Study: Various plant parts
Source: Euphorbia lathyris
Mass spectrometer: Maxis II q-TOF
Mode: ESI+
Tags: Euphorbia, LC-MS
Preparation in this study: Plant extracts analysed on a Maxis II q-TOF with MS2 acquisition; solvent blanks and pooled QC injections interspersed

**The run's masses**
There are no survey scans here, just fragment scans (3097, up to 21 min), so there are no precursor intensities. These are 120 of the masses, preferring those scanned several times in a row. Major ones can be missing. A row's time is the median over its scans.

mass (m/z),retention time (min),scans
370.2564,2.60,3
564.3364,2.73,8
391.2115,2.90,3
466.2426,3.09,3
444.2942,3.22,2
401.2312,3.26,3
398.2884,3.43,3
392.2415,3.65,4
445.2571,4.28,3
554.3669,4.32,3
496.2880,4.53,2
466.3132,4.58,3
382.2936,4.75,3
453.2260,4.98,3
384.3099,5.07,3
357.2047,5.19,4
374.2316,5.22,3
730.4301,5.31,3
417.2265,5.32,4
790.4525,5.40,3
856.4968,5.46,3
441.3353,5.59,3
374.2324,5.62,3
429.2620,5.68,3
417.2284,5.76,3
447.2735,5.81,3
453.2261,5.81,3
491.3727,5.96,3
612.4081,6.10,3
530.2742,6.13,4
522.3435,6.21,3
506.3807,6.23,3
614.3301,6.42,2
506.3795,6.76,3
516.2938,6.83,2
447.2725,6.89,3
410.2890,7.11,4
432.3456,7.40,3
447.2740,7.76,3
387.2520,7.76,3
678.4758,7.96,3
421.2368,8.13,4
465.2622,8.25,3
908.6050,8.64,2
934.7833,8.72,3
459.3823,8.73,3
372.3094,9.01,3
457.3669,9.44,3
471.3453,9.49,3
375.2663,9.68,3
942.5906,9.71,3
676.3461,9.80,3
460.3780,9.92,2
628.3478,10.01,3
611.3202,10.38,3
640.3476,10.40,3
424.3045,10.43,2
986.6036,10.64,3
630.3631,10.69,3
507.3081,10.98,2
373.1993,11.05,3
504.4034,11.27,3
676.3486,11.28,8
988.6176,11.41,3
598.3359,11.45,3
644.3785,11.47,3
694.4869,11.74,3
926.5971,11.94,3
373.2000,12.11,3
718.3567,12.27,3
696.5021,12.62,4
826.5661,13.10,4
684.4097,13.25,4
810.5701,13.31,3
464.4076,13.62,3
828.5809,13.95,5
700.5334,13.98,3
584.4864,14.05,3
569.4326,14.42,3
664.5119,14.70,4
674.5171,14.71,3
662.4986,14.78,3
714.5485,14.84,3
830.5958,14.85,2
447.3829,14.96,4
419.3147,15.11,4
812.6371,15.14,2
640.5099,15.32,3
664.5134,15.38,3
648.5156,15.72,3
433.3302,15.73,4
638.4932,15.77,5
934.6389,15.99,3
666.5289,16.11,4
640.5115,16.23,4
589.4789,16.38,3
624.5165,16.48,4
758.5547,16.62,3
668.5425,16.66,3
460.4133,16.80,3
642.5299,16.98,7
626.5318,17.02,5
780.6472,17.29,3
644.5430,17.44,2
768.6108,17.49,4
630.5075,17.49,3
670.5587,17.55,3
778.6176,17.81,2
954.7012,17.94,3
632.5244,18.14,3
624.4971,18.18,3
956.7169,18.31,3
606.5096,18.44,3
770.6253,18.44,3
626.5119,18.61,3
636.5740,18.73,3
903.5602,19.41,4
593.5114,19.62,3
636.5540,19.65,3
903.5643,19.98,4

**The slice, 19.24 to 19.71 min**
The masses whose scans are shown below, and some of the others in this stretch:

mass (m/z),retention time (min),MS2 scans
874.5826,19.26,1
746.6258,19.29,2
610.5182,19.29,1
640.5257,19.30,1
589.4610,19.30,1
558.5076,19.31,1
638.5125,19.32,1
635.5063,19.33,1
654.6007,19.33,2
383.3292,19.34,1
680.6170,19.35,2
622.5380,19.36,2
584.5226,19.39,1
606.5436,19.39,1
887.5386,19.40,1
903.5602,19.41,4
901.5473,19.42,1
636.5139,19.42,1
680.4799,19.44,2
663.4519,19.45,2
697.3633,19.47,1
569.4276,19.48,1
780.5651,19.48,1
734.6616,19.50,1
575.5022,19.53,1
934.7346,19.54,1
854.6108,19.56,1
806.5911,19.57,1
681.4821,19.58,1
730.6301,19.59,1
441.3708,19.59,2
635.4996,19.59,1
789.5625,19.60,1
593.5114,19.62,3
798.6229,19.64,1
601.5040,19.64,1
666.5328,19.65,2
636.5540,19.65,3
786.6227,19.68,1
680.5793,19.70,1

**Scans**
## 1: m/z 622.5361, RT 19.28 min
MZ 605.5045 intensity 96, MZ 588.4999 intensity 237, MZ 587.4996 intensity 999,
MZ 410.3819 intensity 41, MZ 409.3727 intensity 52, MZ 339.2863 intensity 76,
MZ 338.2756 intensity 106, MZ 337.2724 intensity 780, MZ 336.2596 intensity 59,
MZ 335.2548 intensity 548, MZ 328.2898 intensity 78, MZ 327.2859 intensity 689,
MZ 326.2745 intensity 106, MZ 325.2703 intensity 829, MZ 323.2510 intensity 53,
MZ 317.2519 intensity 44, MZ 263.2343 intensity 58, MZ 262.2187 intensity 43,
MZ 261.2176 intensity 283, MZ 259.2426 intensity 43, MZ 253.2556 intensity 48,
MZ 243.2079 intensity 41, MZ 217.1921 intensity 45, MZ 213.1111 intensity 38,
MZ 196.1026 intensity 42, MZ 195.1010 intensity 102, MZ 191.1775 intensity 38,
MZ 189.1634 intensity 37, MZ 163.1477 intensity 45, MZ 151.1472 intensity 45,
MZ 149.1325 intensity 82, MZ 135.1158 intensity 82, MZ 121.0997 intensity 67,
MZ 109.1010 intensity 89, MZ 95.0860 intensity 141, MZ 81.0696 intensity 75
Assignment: Lipid: DG 35:3 (C38H68O5, [M+NH4]+). Only the total of carbons and double bonds is known.
Peaks:
  m/z 81.0696 C6H9+
  m/z 95.0860 C7H11+
  m/z 109.1010 C8H13+
  m/z 135.1158 C10H15+
  m/z 151.1472 C11H19+
  m/z 163.1477 C12H19+
  m/z 195.1010 C11H15O3+
  m/z 243.2079 C18H27+
  m/z 263.2343 C18H31O+
  m/z 325.2703 C20H37O3+
  m/z 327.2859 C20H39O3+
  m/z 335.2548 C21H35O3+
  m/z 337.2724 C21H37O3+
  m/z 339.2863 C21H39O3+
  m/z 587.4996 C38H67O4+ loss of H2O + NH3

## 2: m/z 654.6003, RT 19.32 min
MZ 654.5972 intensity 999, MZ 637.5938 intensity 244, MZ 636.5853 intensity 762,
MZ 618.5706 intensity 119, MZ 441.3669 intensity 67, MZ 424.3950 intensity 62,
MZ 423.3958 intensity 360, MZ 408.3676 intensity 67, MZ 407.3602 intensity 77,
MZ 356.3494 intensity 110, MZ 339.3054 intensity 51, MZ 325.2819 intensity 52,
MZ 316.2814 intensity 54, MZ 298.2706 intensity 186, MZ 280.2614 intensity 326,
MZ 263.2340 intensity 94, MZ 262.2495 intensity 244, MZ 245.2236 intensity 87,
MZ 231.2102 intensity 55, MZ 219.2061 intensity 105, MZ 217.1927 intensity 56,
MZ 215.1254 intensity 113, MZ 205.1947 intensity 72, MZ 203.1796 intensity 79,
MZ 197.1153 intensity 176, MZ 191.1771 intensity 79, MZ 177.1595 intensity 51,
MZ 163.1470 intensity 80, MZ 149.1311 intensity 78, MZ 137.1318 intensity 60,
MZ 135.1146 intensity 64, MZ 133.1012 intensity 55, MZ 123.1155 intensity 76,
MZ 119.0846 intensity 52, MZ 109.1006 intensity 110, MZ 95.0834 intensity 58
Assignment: Likely formula C40H79NO5 ([M+H]+, ion C40H80NO5+).
Peaks:
  m/z 109.1006 C8H13+
  m/z 119.0846 C9H11+
  m/z 123.1155 C9H15+
  m/z 137.1318 C10H17+
  m/z 163.1470 C12H19+
  m/z 191.1771 C14H23+
  m/z 197.1153 C11H17O3+
  m/z 203.1796 C15H23+
  m/z 205.1947 C15H25+
  m/z 215.1254 C11H19O4+
  m/z 217.1927 C16H25+
  m/z 231.2102 C17H27+
  m/z 245.2236 C18H29+
  m/z 263.2340 C18H31O+
  m/z 280.2614 C18H34NO+
  m/z 298.2706 C18H36NO2+
  m/z 316.2814 C18H38NO3+
  m/z 356.3494 C22H46NO2+
  m/z 636.5853 C40H78NO4+ loss of H2O
  m/z 654.5972 precursor

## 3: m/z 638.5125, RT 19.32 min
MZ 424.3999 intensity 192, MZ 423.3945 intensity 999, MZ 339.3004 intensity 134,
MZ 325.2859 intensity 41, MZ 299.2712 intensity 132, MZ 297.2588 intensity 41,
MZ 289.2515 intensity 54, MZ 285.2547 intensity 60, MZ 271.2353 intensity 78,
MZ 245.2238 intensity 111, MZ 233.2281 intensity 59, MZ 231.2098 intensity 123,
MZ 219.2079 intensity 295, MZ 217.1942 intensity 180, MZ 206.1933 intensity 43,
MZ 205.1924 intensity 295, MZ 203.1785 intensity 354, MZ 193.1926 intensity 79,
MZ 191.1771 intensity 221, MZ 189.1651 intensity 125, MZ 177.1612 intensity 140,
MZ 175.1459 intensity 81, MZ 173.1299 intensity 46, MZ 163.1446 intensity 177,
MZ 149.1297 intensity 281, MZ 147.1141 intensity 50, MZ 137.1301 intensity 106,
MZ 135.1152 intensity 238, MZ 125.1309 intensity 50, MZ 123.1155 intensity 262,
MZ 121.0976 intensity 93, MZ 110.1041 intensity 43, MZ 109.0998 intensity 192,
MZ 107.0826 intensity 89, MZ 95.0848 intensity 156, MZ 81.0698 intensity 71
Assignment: Small ions: 125.1309 C9H17+, 123.1155 C9H15+, 109.0998 C8H13+, 95.0848 C7H11+, 81.0698 C6H9+.

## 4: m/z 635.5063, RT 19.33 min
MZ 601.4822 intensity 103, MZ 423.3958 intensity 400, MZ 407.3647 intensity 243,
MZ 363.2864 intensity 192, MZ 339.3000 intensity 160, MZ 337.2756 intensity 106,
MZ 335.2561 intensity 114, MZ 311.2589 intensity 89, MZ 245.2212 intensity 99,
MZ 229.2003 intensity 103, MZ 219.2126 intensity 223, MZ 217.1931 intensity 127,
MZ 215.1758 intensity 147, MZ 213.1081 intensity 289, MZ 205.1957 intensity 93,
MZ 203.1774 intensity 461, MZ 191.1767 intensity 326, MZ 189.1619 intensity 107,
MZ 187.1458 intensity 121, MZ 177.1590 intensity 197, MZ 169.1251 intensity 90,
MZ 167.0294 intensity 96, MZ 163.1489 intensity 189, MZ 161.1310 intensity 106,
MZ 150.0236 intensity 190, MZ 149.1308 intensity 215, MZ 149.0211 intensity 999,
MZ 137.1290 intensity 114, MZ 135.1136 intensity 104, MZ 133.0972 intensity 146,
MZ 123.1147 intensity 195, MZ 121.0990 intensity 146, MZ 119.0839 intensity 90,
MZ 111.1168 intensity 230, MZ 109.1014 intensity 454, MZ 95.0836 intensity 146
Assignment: Small ions: 111.1168 C8H15+, 109.1014 C8H13+.

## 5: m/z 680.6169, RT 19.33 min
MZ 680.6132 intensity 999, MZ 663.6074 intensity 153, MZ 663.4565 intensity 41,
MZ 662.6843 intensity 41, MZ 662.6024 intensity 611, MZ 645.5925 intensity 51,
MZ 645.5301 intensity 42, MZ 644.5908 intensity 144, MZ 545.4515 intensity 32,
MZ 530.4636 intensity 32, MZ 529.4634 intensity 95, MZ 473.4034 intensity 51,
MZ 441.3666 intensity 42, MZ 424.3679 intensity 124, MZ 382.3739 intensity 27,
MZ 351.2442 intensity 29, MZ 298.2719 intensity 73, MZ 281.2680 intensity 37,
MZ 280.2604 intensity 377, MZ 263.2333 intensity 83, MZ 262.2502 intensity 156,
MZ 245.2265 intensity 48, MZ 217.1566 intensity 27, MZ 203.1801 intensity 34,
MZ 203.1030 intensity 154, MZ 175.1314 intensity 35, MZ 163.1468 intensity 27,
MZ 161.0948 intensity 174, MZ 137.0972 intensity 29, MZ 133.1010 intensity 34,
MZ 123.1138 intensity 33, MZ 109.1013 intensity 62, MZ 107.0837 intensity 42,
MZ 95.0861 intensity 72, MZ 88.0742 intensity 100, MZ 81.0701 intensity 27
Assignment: Likely the lipid Cer 42:2;O4 (C42H81NO5, [M+H]+).
Peaks:
  m/z 81.0701 C6H9+
  m/z 88.0742 C4H10NO+
  m/z 109.1013 C8H13+
  m/z 161.0948 C11H13O+
  m/z 163.1468 C12H19+
  m/z 175.1314 C9H19O3+
  m/z 217.1566 C15H21O+
  m/z 245.2265 C18H29+
  m/z 262.2502 C18H32N+
  m/z 280.2604 C18H34NO+
  m/z 298.2719 C18H36NO2+
  m/z 644.5908 C42H78NO3+ loss of 2 H2O
  m/z 662.6024 C42H80NO4+ loss of H2O
  m/z 680.6132 precursor

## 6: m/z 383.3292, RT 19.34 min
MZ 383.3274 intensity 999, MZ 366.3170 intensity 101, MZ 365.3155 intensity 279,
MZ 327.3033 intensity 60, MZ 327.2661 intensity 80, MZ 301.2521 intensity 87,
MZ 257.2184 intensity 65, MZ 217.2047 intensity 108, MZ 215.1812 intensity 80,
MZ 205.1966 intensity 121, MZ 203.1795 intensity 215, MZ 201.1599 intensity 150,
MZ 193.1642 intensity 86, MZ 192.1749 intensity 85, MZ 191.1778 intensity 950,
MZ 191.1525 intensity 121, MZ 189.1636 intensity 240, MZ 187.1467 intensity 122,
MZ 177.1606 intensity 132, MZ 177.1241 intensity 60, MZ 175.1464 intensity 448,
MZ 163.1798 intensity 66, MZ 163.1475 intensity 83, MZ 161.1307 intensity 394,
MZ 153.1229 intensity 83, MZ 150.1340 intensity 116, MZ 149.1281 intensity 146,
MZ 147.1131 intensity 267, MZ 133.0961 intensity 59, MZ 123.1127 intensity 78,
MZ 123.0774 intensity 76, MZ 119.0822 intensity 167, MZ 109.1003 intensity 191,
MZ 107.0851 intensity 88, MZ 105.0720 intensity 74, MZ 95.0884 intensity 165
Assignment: Best ion formula, uncertain: C27H43O+. A better scan would help confirm this.
Peaks:
  m/z 107.0851 C8H11+
  m/z 109.1003 C8H13+
  m/z 163.1475 C12H19+
  m/z 175.1464 C13H19+
  m/z 187.1467 C14H19+
  m/z 189.1636 C14H21+
  m/z 191.1778 C14H23+
  m/z 203.1795 C15H23+
  m/z 301.2521 C21H33O+ loss of C6H10
  m/z 327.2661 C23H35O+ loss of C4H8
  m/z 327.3033 C24H39+ loss of C3H4O
  m/z 383.3274 precursor
Structure candidates, most likely first:
  alfacalcidol, C=C1C(=CC=C2CCCC3(C)C2CCC3C(C)CCCC(C)C)CC(O)CC1O as [M+H-H2O]+, p=17%
  C=C1CCCCC1=CC=C1CCCC2(C)C1CCC2C(C)C=CC(O)C(C)C as [M+H]+, p=3%
  C=C1CCCCC1=CC=C1CCCC2(C)C(CCC=CCC(C)(C)O)CCC12 as [M+H]+, p=3%
  something else, p=77%

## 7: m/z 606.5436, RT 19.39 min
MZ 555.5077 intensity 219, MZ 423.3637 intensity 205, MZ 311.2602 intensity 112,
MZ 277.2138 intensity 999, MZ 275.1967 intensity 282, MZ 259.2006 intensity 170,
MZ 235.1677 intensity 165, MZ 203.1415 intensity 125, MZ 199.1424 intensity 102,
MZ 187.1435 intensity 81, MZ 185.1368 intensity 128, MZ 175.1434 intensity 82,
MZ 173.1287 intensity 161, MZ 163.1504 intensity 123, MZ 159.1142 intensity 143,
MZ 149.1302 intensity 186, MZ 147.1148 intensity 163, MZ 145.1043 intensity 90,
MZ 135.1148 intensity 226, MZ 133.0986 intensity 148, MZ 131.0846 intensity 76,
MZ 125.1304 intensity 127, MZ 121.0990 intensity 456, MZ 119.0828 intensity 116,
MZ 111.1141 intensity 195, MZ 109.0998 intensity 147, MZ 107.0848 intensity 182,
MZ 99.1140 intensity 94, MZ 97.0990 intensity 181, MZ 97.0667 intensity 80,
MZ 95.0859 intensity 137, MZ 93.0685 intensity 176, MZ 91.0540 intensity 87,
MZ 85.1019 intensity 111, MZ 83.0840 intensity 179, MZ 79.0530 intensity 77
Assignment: Small ions: 131.0846 C10H11+, 109.0998 C8H13+, 107.0848 C8H11+, 95.0859 C7H11+, 91.0540 C7H7+, 83.0840 C6H11+.

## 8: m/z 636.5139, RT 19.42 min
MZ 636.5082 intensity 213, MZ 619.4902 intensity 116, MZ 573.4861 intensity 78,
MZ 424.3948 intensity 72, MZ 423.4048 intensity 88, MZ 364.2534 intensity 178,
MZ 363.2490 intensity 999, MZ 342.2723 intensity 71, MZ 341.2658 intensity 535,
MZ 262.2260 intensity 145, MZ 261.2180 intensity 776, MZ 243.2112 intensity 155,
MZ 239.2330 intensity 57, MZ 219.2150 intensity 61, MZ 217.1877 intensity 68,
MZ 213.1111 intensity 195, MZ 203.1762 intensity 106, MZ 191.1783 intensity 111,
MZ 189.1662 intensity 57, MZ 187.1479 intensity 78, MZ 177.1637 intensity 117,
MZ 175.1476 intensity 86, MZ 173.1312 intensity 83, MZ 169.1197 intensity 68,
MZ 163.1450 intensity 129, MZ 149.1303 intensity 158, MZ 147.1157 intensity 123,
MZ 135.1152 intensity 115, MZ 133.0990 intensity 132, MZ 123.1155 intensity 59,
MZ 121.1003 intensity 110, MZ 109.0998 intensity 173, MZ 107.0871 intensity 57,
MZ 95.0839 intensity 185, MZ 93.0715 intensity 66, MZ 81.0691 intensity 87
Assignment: Best ion formula, uncertain: C38H70NO6+.
Peaks:
  m/z 81.0691 C6H9+
  m/z 109.0998 C8H13+
  m/z 123.1155 C9H15+
  m/z 135.1152 C10H15+
  m/z 147.1157 C11H15+
  m/z 173.1312 C13H17+
  m/z 175.1476 C13H19+
  m/z 177.1637 C13H21+
  m/z 187.1479 C14H19+
  m/z 191.1783 C14H23+
  m/z 213.1111 C11H17O4+
  m/z 262.2260 C18H30O+•
  m/z 341.2658 C20H37O4+
  m/z 363.2490 C22H35O4+
  m/z 573.4861 C37H65O4+ loss of CH5NO2
  m/z 619.4902 C38H67O6+ loss of NH3

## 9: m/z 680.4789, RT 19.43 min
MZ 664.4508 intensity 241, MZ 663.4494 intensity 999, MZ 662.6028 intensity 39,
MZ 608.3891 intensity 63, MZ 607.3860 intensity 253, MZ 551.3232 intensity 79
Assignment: [M+NH4]+ of C42H63O4P, probably Tris(2,4-di-tert-butylphenyl)phosphate, CC(C)(C)c1ccc(OP(=O)(Oc2ccc(C(C)(C)C)cc2C(C)(C)C)Oc2ccc(C(C)(C)C)cc2C(C)(C)C)c(C(C)(C)C)c1. A better scan would help confirm this.
Peaks:
  m/z 551.3232 C34H48O4P+
  m/z 607.3860 C38H56O4P+ loss of C4H11N
  m/z 663.4494 C42H64O4P+ loss of NH3
Structure candidates for C42H63O4P [M+NH4]+, most likely first:
  Tris(2,4-di-tert-butylphenyl)phosphate, CC(C)(C)c1ccc(OP(=O)(Oc2ccc(C(C)(C)C)cc2C(C)(C)C)Oc2ccc(C(C)(C)C)cc2C(C)(C)C)c(C(C)(C)C)c1, p=71%
  something else, p=29%

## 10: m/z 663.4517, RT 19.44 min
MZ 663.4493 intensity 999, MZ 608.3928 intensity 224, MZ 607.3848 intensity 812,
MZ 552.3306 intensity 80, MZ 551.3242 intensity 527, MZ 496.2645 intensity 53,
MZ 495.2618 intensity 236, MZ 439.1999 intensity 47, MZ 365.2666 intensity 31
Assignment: Appears at about the same time as scan 9, and the two masses fit one molecule, C42H63O4P, as [M+NH4]+ there and [M+H]+ here. So this ion is probably C42H64O4P+.
Peaks:
  m/z 439.1999 C26H32O4P+
  m/z 495.2618 C30H40O4P+
  m/z 551.3242 C34H48O4P+
  m/z 607.3848 C38H56O4P+ loss of C4H8
  m/z 608.3928 C38H57O4P+•
  m/z 663.4493 precursor

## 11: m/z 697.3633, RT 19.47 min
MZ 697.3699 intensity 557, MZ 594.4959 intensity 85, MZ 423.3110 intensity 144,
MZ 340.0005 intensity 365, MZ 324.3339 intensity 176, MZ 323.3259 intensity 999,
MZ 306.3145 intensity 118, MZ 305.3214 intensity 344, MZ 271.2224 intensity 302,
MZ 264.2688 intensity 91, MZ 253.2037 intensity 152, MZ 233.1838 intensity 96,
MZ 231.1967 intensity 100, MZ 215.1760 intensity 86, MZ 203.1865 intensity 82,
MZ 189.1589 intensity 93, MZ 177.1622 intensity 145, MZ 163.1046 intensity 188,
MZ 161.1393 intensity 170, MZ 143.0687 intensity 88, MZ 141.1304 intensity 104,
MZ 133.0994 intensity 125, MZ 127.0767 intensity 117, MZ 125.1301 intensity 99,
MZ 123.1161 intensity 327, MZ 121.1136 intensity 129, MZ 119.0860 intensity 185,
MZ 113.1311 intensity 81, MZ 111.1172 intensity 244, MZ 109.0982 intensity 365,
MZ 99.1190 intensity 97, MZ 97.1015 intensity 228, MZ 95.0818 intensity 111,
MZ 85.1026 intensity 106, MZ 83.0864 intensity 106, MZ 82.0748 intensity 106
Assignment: Small ions: 123.1161 C9H15+, 113.1311 C8H17+, 111.1172 C8H15+, 97.1015 C7H13+.

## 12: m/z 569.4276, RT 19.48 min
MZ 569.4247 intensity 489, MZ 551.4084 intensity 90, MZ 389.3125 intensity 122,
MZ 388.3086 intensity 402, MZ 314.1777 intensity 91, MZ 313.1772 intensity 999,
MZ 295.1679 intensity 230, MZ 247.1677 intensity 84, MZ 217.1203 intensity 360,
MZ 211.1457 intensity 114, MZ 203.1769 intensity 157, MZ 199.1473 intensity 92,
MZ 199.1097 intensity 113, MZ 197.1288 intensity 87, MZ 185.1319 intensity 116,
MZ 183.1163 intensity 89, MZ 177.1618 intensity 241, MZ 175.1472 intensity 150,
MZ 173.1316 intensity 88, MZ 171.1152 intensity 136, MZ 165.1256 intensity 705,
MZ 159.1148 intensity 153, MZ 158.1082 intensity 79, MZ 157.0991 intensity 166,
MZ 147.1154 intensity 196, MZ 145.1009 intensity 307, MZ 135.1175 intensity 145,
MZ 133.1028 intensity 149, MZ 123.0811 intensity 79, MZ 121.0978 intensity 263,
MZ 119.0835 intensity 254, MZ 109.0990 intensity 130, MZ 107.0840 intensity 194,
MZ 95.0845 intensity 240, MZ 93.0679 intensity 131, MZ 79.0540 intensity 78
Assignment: Small ions: 173.1316 C13H17+, 171.1152 C13H15+, 147.1154 C11H15+, 145.1009 C11H13+, 95.0845 C7H11+, 79.0540 C6H7+.

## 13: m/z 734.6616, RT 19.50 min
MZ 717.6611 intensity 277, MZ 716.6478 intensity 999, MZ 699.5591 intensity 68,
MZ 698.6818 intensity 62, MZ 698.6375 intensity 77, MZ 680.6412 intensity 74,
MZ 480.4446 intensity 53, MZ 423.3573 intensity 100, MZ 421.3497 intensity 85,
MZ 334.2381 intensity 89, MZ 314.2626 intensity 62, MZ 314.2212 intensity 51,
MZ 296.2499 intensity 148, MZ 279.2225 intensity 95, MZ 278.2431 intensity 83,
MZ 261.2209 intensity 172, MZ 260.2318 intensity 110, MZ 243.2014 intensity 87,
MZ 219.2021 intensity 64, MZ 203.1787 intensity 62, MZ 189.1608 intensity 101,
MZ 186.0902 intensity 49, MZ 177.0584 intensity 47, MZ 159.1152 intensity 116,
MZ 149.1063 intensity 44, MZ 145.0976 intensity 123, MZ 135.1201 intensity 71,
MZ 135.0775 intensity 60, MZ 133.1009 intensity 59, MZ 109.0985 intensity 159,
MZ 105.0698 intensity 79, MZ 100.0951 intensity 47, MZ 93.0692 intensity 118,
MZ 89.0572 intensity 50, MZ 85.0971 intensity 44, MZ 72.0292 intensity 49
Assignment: Ion formula C46H88NO5+; adduct and structure open.
Peaks:
  m/z 93.0692 C7H9+
  m/z 105.0698 C8H9+
  m/z 159.1152 C12H15+
  m/z 186.0902 C12H12NO+
  m/z 203.1787 C15H23+
  m/z 261.2209 C18H29O+
  m/z 296.2499 C22H32+•
  m/z 698.6375 C46H84NO3+ loss of 2 H2O
  m/z 716.6478 C46H86NO4+ loss of H2O
  m/z 717.6611 C46H87NO4+•
Structure candidates for C46H87NO5 [M+H]+, most likely first:
  CCCCCCC=CCCCCCCCC(=O)OCCCCCCCCCCCCCCC(=O)NC(CO)C(O)C=CCCCCCCCCCC, p=13%
  something else, p=87%

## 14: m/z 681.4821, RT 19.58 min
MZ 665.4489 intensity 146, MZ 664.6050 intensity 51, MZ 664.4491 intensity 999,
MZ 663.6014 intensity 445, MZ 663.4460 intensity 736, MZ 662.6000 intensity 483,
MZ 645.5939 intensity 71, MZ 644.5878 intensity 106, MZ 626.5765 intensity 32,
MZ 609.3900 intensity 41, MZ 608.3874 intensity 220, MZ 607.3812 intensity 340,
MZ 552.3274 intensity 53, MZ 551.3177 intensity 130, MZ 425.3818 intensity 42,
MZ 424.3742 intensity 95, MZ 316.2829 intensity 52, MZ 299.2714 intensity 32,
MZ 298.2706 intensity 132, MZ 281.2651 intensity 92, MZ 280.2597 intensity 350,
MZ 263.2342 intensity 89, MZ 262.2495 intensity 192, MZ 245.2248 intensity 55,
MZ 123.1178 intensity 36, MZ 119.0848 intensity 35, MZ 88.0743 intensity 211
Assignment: Best ion formula, uncertain: C42H67NO4P+. The selected precursor is its M+1 isotope peak.

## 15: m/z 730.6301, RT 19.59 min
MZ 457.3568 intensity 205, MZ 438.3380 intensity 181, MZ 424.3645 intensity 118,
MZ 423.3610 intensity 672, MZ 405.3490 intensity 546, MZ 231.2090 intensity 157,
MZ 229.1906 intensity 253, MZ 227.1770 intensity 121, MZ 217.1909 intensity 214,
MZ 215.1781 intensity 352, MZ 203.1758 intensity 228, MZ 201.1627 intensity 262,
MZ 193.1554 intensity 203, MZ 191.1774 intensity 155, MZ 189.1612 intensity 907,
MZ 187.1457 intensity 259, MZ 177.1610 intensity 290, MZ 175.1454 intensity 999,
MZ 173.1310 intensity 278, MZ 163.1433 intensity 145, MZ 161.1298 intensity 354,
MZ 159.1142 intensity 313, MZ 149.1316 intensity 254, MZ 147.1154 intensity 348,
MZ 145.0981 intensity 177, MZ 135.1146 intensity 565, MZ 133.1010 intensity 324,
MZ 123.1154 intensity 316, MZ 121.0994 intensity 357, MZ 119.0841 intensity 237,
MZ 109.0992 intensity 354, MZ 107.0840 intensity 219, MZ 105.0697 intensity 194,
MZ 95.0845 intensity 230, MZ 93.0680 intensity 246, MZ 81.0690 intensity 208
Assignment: Best ion formula, uncertain: C46H84NO5+. A better scan would help confirm this. Much of the strong signal is not assigned to this ion.

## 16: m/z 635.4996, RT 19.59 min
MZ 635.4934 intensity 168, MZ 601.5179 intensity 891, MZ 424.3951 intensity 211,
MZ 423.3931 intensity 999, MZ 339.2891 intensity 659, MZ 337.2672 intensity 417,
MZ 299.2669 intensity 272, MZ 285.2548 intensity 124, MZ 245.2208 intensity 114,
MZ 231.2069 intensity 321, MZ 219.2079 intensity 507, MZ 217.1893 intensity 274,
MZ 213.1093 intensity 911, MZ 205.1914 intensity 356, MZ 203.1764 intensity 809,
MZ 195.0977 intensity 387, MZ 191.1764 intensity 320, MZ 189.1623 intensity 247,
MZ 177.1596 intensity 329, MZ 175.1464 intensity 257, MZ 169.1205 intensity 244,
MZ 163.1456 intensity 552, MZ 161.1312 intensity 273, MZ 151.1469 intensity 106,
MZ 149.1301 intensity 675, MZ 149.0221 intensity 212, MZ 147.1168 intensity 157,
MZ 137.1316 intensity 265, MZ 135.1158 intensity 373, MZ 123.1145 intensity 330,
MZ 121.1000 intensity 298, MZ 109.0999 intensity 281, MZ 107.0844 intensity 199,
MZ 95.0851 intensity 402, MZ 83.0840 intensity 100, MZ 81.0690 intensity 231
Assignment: Best ion formula, uncertain: C42H67O4+. Another ion of the same compound would help confirm this. Much of the strong signal is not assigned to this ion.

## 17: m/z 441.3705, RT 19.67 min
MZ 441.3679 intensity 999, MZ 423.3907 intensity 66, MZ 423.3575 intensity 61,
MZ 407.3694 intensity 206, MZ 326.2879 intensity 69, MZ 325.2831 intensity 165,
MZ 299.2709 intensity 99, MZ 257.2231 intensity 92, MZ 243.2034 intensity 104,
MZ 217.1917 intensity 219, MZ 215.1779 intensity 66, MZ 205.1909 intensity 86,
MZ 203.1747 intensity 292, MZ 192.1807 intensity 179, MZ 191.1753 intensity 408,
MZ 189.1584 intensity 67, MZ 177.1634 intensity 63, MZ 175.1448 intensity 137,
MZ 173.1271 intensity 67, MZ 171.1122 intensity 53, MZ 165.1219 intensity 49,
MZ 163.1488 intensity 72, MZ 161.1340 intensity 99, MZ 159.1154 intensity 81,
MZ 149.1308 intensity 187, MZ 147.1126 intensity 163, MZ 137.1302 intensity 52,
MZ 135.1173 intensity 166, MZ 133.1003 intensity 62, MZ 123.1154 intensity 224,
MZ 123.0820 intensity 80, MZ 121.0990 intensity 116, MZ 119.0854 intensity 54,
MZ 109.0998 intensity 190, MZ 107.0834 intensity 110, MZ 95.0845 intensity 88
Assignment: Ion formula C30H49O2+; adduct and structure open. A better scan would help confirm this. Much of the strong signal is not assigned to this ion.

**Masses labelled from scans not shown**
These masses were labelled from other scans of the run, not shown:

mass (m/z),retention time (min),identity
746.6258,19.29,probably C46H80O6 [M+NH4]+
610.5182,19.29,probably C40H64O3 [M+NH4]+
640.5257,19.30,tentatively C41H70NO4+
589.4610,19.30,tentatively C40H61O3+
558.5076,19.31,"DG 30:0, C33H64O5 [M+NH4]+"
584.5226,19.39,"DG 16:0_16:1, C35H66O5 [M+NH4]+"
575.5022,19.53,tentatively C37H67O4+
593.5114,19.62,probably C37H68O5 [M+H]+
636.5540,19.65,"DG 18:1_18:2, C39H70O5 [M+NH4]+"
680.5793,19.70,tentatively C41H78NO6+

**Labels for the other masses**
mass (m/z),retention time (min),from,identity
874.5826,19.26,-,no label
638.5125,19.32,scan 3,no label
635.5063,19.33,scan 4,no label
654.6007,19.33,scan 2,probably C40H79NO5 [M+H]+
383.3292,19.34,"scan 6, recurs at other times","tentatively C27H43O+ (perhaps background, or a peak's tail)"
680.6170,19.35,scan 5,"likely Cer 42:2;O4, C42H81NO5 [M+H]+"
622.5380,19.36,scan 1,"DG 35:3, C38H68O5 [M+NH4]+"
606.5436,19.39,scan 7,no label
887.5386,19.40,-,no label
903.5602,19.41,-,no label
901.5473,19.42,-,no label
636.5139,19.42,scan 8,tentatively C38H70NO6+
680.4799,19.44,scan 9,"likely Tris(2,4-di-tert-butylphenyl)phosphate, C42H63O4P [M+NH4]+, usually a lab contaminant"
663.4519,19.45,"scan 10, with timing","probably [M+H]+ of the molecule that gives 680.4799 (likely Tris(2,4-di-tert-butylphenyl)phosphate), usually a lab contaminant"
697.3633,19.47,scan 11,no label
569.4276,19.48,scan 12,no label
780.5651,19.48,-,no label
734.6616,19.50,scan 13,C46H88NO5+
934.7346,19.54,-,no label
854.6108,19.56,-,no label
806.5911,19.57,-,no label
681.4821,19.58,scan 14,perhaps an isotope peak of C42H67NO4P+
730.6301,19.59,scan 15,tentatively C46H84NO5+ (the spectrum may be mixed)
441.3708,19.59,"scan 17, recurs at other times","probably C30H49O2+ (the spectrum may be mixed) (perhaps background, or a peak's tail)"
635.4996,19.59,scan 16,tentatively C42H67O4+ (the spectrum may be mixed)
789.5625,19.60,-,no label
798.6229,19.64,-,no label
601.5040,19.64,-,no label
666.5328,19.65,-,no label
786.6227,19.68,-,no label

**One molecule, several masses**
- At 19.44 min, 2 masses probably come from one molecule, likely Tris(2,4-di-tert-butylphenyl)phosphate (C42H63O4P), usually a lab contaminant: 680.4799 [M+NH4]+ and 663.4519 [M+H]+.